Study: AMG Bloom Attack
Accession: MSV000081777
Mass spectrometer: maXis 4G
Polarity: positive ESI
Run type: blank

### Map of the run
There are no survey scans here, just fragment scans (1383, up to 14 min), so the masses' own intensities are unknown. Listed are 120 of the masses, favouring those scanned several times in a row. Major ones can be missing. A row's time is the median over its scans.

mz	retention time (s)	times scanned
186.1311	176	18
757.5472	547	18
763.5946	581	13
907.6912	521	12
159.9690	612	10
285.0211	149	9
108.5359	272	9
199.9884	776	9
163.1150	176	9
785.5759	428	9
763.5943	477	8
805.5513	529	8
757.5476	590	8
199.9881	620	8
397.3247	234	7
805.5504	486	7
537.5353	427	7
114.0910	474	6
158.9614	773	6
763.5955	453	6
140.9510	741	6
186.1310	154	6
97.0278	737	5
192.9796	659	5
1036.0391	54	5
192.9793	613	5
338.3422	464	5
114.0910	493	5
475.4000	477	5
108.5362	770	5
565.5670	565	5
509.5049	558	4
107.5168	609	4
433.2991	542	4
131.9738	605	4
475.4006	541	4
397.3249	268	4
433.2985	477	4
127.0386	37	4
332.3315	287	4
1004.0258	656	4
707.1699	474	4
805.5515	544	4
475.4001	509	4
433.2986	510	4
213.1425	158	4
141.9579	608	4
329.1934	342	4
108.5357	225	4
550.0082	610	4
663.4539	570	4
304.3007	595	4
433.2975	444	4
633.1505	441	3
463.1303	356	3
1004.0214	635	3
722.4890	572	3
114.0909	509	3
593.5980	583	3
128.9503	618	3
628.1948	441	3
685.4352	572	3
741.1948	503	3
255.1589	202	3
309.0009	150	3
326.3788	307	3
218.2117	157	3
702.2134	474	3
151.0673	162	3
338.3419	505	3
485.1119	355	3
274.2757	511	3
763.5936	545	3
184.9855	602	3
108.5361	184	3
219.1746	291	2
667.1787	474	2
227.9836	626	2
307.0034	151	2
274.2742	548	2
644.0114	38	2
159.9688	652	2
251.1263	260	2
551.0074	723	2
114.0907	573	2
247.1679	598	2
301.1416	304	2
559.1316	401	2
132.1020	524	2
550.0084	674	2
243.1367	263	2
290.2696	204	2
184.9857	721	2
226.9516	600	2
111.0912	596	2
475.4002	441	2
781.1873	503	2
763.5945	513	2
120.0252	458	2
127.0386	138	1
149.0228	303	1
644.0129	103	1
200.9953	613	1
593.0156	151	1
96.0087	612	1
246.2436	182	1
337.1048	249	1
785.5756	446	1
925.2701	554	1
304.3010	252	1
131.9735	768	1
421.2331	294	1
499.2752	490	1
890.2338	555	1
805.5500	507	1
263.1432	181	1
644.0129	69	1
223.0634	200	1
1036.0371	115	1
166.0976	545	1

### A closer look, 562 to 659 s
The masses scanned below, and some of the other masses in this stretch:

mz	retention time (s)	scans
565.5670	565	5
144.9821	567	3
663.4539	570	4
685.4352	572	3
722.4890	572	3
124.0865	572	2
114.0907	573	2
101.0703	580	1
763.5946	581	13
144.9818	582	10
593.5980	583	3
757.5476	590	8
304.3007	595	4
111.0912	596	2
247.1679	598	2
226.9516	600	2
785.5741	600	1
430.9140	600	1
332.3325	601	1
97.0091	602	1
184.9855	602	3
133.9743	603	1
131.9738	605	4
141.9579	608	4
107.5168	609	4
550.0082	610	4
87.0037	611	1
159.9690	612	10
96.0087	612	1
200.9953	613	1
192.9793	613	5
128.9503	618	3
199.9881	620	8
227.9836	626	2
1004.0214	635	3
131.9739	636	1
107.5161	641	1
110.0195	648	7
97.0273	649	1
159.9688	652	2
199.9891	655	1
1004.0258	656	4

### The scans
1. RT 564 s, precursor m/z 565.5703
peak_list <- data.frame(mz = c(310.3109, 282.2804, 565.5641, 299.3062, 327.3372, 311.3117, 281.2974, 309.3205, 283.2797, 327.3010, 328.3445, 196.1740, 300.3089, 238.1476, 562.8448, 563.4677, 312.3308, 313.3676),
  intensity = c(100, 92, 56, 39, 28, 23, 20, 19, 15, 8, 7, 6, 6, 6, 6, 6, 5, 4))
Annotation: Likely N-[2-(hexadecanoylamino)ethyl]octadecanamide, CCCCCCCCCCCCCCCCCC(=O)NCCNC(=O)CCCCCCCCCCCCCCC or a close isomer (C36H72N2O2, [M+H]+). Estimated probability 0.72.
Peaks: 565.5641 = C36H73N2O2+ (precursor); 327.3372 = C20H43N2O+; 327.3010 = C19H39N2O2+; 310.3109 = C20H40NO+; 299.3062 = C18H39N2O+; 282.2804 = C18H36NO+; 281.2974 = C18H37N2+

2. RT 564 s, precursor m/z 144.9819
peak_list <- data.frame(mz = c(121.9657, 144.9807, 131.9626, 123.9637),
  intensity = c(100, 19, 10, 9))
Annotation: Likely inorganic or metal-containing ion. Estimated probability 0.80.

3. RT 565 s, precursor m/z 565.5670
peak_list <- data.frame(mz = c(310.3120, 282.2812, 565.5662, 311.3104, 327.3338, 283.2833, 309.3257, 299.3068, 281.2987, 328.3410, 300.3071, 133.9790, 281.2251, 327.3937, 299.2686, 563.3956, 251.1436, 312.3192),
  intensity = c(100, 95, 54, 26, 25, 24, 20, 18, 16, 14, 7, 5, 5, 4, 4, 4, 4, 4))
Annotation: Likely N-[2-(hexadecanoylamino)ethyl]octadecanamide, CCCCCCCCCCCCCCCCCC(=O)NCCNC(=O)CCCCCCCCCCCCCCC or a close isomer (C36H72N2O2, [M+H]+). Estimated probability 0.72.
Peaks: 565.5662 = C36H73N2O2+ (precursor); 327.3338 = C20H43N2O+; 310.3120 = C20H40NO+; 309.3257 = C20H41N2+; 299.3068 = C18H39N2O+; 299.2686 = C17H35N2O2+; 282.2812 = C18H36NO+

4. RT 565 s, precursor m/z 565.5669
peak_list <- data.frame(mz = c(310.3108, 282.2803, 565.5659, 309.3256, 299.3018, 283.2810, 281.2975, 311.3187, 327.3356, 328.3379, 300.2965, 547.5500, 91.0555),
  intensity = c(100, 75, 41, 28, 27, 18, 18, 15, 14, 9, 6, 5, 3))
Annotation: Likely N-[2-(hexadecanoylamino)ethyl]octadecanamide, CCCCCCCCCCCCCCCCCC(=O)NCCNC(=O)CCCCCCCCCCCCCCC or a close isomer (C36H72N2O2, [M+H]+). Estimated probability 0.72.
Peaks: 565.5659 = C36H73N2O2+ (precursor); 547.5500 = C36H71N2O+ loss of H2O; 327.3356 = C20H43N2O+; 310.3108 = C20H40NO+; 309.3256 = C20H41N2+; 299.3018 = C18H39N2O+; 282.2803 = C18H36NO+

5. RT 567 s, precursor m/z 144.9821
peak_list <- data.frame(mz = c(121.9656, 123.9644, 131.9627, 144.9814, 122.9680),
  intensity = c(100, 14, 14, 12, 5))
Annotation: Likely inorganic or metal-containing ion. Estimated probability 0.80.

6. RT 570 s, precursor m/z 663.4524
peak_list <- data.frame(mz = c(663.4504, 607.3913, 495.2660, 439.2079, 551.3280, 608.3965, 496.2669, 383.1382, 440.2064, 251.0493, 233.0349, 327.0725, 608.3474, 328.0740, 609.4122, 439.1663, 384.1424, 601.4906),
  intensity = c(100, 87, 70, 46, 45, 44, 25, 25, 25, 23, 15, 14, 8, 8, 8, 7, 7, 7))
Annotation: [M+H]+ of C42H63O4P, probably Tris(2,4-di-tert-butylphenyl)phosphate, CC(C)(C)c1ccc(OP(=O)(Oc2ccc(C(C)(C)C)cc2C(C)(C)C)Oc2ccc(C(C)(C)C)cc2C(C)(C)C)c(C(C)(C)C)c1. Estimated probability 0.79. Class: Organic phosphoric acids and derivatives.
Possible structures for C42H63O4P [M+H]+ (probability): Tris(2,4-di-tert-butylphenyl)phosphate, CC(C)(C)c1ccc(OP(=O)(Oc2ccc(C(C)(C)C)cc2C(C)(C)C)Oc2ccc(C(C)(C)C)cc2C(C)(C)C)c(C(C)(C)C)c1 79%; other 21%
Peaks: 663.4504 = C42H64O4P+ (precursor); 607.3913 = C38H56O4P+ loss of C4H8; 551.3280 = C34H48O4P+; 495.2660 = C30H40O4P+; 383.1382 = C22H24O4P+; 233.0349 = C12H10O3P+

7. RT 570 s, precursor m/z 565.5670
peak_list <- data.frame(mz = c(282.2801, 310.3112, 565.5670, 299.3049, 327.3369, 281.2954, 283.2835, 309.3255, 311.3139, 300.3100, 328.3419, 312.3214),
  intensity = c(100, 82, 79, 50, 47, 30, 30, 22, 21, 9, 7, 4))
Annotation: Likely N-[2-(hexadecanoylamino)ethyl]octadecanamide, CCCCCCCCCCCCCCCCCC(=O)NCCNC(=O)CCCCCCCCCCCCCCC or a close isomer (C36H72N2O2, [M+H]+). Estimated probability 0.73. Class: Fatty Acyls.
Peaks: 565.5670 = C36H73N2O2+ (precursor); 327.3369 = C20H43N2O+; 310.3112 = C20H40NO+; 309.3255 = C20H41N2+; 299.3049 = C18H39N2O+; 282.2801 = C18H36NO+; 281.2954 = C18H37N2+

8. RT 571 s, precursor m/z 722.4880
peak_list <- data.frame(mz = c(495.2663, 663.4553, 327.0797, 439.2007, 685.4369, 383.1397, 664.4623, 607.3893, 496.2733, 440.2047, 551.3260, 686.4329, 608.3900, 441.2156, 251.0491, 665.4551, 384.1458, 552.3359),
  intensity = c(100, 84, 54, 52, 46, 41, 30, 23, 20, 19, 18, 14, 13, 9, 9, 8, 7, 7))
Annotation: Tentative composition C44H69NO5P+. Estimated probability 0.58.
Peaks: 663.4553 = C42H64O4P+ loss of C2H5NO; 608.3900 = C37H55NO4P+; 607.3893 = C38H56O4P+; 551.3260 = C34H48O4P+; 495.2663 = C30H40O4P+; 441.2156 = C26H34O4P+; 439.2007 = C26H32O4P+

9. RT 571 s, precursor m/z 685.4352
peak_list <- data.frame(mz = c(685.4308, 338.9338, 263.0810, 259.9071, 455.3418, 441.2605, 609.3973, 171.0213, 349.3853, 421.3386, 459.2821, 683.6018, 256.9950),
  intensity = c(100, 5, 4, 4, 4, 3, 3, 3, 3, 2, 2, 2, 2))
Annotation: Elutes with scan 6, and together they fit one molecule, C42H63O4P, as [M+H]+ there and [M+Na]+ here. So this ion is probably C42H63NaO4P+.
Peaks: 685.4308 = C42H63NaO4P+ (precursor); 609.3973 = C36H59NaO4P+ loss of C6H4; 349.3853 = C25H49+; 256.9950 = C11H7NaO4P+

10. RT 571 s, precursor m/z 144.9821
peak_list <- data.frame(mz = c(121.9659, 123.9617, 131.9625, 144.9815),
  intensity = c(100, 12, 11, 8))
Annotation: Likely inorganic or metal-containing ion. Estimated probability 0.80.

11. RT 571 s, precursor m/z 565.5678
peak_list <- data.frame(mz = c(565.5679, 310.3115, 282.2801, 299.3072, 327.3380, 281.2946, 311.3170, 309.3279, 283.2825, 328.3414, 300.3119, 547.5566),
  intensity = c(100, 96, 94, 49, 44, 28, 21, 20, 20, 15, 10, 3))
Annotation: Likely N-[2-(hexadecanoylamino)ethyl]octadecanamide, CCCCCCCCCCCCCCCCCC(=O)NCCNC(=O)CCCCCCCCCCCCCCC or a close isomer (C36H72N2O2, [M+H]+). Estimated probability 0.73. Class: Fatty Acyls.
Peaks: 565.5679 = C36H73N2O2+ (precursor); 327.3380 = C20H43N2O+; 310.3115 = C20H40NO+; 309.3279 = C20H41N2+; 299.3072 = C18H39N2O+; 282.2801 = C18H36NO+; 281.2946 = C18H37N2+

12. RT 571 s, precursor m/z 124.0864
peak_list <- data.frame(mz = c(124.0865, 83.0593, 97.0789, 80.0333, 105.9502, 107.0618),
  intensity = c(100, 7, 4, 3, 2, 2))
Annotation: Ion formula C6H10N3+; adduct and structure open.

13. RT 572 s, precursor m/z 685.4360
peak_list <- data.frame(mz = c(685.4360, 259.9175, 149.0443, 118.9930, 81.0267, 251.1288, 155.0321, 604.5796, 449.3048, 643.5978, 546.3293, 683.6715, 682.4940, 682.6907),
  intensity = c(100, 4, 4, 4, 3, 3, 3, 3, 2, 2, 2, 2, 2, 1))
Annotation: Appears at about the same time as scan 6, and together they fit one molecule, C42H63O4P, as [M+H]+ there and [M+Na]+ here. The ion is then C42H63NaO4P+.

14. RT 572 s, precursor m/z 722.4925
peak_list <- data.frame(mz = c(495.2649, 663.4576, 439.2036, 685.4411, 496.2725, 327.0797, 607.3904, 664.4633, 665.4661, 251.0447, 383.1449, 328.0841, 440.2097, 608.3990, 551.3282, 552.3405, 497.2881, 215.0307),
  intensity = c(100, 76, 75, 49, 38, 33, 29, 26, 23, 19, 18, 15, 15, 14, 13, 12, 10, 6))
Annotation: Tentative composition C44H69NO5P+. Estimated probability 0.58.
Peaks: 665.4661 = C42H66O4P+ loss of C2H3NO; 663.4576 = C42H64O4P+ loss of C2H5NO; 607.3904 = C38H56O4P+; 551.3282 = C34H48O4P+; 495.2649 = C30H40O4P+; 439.2036 = C26H32O4P+; 251.0447 = C12H12O4P+

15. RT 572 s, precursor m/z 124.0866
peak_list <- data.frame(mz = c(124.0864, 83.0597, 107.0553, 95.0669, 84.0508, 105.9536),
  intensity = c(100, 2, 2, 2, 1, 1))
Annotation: Ion formula C6H10N3+; adduct and structure open.

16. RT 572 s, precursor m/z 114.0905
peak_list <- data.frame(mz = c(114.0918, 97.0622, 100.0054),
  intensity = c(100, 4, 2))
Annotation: Tentative composition C6H12NO+. This scan alone may not settle the call.

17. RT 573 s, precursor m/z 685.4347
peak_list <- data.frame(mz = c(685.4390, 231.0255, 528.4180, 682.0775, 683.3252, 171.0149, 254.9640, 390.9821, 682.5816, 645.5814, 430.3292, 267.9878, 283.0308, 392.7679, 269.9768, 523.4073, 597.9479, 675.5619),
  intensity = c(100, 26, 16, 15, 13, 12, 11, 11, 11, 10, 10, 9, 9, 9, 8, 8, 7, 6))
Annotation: Appears at about the same time as scan 6, and the two masses fit one molecule, C42H63O4P, as [M+H]+ there and [M+Na]+ here. That would make the ion C42H63NaO4P+.

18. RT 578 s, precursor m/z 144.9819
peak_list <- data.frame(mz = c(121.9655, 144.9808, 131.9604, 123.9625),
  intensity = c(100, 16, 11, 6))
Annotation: Likely inorganic or metal-containing ion. Estimated probability 0.80.

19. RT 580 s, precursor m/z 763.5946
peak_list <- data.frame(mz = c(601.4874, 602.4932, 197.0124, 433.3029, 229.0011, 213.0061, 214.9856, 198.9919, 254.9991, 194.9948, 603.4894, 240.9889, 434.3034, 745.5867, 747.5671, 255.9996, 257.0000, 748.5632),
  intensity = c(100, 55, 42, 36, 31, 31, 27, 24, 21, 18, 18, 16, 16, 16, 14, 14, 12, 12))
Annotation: Neutral losses: H2O to 745.5867.

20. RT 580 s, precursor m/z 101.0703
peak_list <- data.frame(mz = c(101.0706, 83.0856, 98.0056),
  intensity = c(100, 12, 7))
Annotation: Tentative composition C4H9N2O+. This scan alone may not settle the call.

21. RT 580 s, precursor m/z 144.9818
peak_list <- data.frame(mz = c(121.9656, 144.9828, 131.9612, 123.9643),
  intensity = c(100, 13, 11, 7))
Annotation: Likely inorganic or metal-containing ion. Estimated probability 0.80.

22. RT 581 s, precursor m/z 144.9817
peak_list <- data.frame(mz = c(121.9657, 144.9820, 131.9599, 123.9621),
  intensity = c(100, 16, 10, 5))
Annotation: Likely inorganic or metal-containing ion. Estimated probability 0.80.

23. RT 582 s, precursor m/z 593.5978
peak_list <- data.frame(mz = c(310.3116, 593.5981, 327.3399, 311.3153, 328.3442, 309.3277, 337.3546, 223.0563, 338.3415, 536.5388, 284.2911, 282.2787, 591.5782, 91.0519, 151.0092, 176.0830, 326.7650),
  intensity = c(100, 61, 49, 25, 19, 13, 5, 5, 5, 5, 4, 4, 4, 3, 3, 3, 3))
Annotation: Likely CCCCCCCCCCCCCCCCCC(=O)NCCNC(=O)CCCCCCCCCCCCCCCCC or a close isomer (C38H76N2O2, [M+H]+). Estimated probability 0.72. Class: Fatty Acyls.
Peaks: 593.5981 = C38H77N2O2+ (precursor); 536.5388 = C35H70NO2+ loss of C3H7N; 338.3415 = C22H44NO+; 337.3546 = C22H45N2+; 310.3116 = C20H40NO+; 309.3277 = C20H41N2+; 284.2911 = C18H38NO+

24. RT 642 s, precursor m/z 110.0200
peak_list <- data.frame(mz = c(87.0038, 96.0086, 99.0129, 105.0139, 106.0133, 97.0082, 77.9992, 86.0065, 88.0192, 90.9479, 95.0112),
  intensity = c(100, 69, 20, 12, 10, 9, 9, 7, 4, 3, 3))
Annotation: Likely inorganic or metal-containing ion. This scan alone may not settle the call. Estimated probability 0.80.

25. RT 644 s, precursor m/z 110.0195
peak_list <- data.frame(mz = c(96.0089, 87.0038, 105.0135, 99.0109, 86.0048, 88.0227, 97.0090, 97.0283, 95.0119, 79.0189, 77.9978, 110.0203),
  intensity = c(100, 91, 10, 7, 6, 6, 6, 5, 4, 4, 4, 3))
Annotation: Likely inorganic or metal-containing ion. This scan alone may not settle the call. Estimated probability 0.80.

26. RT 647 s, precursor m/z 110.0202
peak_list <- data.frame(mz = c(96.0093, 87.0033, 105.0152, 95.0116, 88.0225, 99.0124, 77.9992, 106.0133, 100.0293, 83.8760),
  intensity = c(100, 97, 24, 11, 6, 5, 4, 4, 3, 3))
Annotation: Likely inorganic or metal-containing ion. This scan alone may not settle the call. Estimated probability 0.90.

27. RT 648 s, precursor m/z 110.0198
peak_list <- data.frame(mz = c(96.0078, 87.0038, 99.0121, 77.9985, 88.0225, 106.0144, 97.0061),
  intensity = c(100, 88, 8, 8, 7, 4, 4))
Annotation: Likely inorganic or metal-containing ion. This scan alone may not settle the call. Estimated probability 0.80.

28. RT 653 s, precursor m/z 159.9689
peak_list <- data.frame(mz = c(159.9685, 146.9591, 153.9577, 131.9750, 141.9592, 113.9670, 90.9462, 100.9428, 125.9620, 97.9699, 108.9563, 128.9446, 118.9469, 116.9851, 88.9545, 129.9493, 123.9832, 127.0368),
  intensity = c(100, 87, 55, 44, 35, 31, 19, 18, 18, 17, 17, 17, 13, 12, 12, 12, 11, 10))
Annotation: Likely inorganic or metal-containing ion. This scan alone may not settle the call. Estimated probability 0.78.

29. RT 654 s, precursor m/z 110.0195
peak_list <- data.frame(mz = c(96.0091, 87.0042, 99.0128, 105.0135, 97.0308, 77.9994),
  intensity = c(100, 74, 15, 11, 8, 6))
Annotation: Likely inorganic or metal-containing ion. Estimated probability 0.81.

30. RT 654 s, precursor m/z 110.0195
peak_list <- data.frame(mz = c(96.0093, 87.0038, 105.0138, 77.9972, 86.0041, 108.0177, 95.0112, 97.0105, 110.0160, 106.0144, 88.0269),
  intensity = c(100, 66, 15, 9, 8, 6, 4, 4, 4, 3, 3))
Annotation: Likely inorganic or metal-containing ion. This scan alone may not settle the call. Estimated probability 0.80.

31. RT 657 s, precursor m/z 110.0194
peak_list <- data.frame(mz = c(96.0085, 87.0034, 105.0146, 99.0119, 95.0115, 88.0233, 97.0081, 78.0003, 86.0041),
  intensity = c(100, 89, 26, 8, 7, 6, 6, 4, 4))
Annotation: Likely inorganic or metal-containing ion. This scan alone may not settle the call. Estimated probability 0.80.

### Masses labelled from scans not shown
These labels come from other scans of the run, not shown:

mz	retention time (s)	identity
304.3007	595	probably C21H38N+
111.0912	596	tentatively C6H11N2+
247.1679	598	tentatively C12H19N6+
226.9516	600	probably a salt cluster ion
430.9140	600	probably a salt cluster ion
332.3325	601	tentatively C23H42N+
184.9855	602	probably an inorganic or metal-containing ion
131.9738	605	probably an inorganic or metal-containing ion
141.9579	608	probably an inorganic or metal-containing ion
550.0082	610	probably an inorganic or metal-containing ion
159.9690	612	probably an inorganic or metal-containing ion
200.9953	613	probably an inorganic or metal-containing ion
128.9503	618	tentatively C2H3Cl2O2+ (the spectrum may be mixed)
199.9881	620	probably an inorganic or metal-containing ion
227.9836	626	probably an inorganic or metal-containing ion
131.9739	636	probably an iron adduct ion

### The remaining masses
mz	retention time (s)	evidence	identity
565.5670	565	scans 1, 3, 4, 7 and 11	likely N-[2-(hexadecanoylamino)ethyl]octadecanamide or an isomer, C36H72N2O2 [M+H]+, usually a lab contaminant
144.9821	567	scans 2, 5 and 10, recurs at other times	probably an inorganic or metal-containing ion (perhaps background, or a peak's tail)
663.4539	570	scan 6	likely Tris(2,4-di-tert-butylphenyl)phosphate, C42H63O4P [M+H]+, usually a lab contaminant
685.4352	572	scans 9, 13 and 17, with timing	probably [M+Na]+ of the molecule that gives 663.4539 (likely Tris(2,4-di-tert-butylphenyl)phosphate), usually a lab contaminant
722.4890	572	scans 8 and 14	tentatively C44H69NO5P+
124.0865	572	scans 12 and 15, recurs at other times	probably C6H10N3+ (perhaps background, or a peak's tail)
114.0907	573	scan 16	tentatively C6H12NO+
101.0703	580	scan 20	tentatively C4H9N2O+
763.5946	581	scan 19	unknown
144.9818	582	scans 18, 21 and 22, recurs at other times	probably an inorganic or metal-containing ion (perhaps background, or a peak's tail)
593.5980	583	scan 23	likely CCCCCCCCCCCCCCCCCC(=O)NCCNC(=O)CCCCCCCCCCCCCCCCC or an isomer, C38H76N2O2 [M+H]+, usually a lab contaminant
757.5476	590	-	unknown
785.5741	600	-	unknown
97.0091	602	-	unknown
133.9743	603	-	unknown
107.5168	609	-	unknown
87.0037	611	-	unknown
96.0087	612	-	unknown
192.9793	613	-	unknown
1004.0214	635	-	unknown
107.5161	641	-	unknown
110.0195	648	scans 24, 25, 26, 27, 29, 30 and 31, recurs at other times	probably an inorganic or metal-containing ion (perhaps background, or a peak's tail)
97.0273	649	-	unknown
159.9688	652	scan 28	probably an inorganic or metal-containing ion
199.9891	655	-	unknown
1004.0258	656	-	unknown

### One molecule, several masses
- At 570 s, 2 masses probably come from one molecule, likely Tris(2,4-di-tert-butylphenyl)phosphate (C42H63O4P), usually a lab contaminant: 663.4539 [M+H]+ and 685.4352 [M+Na]+.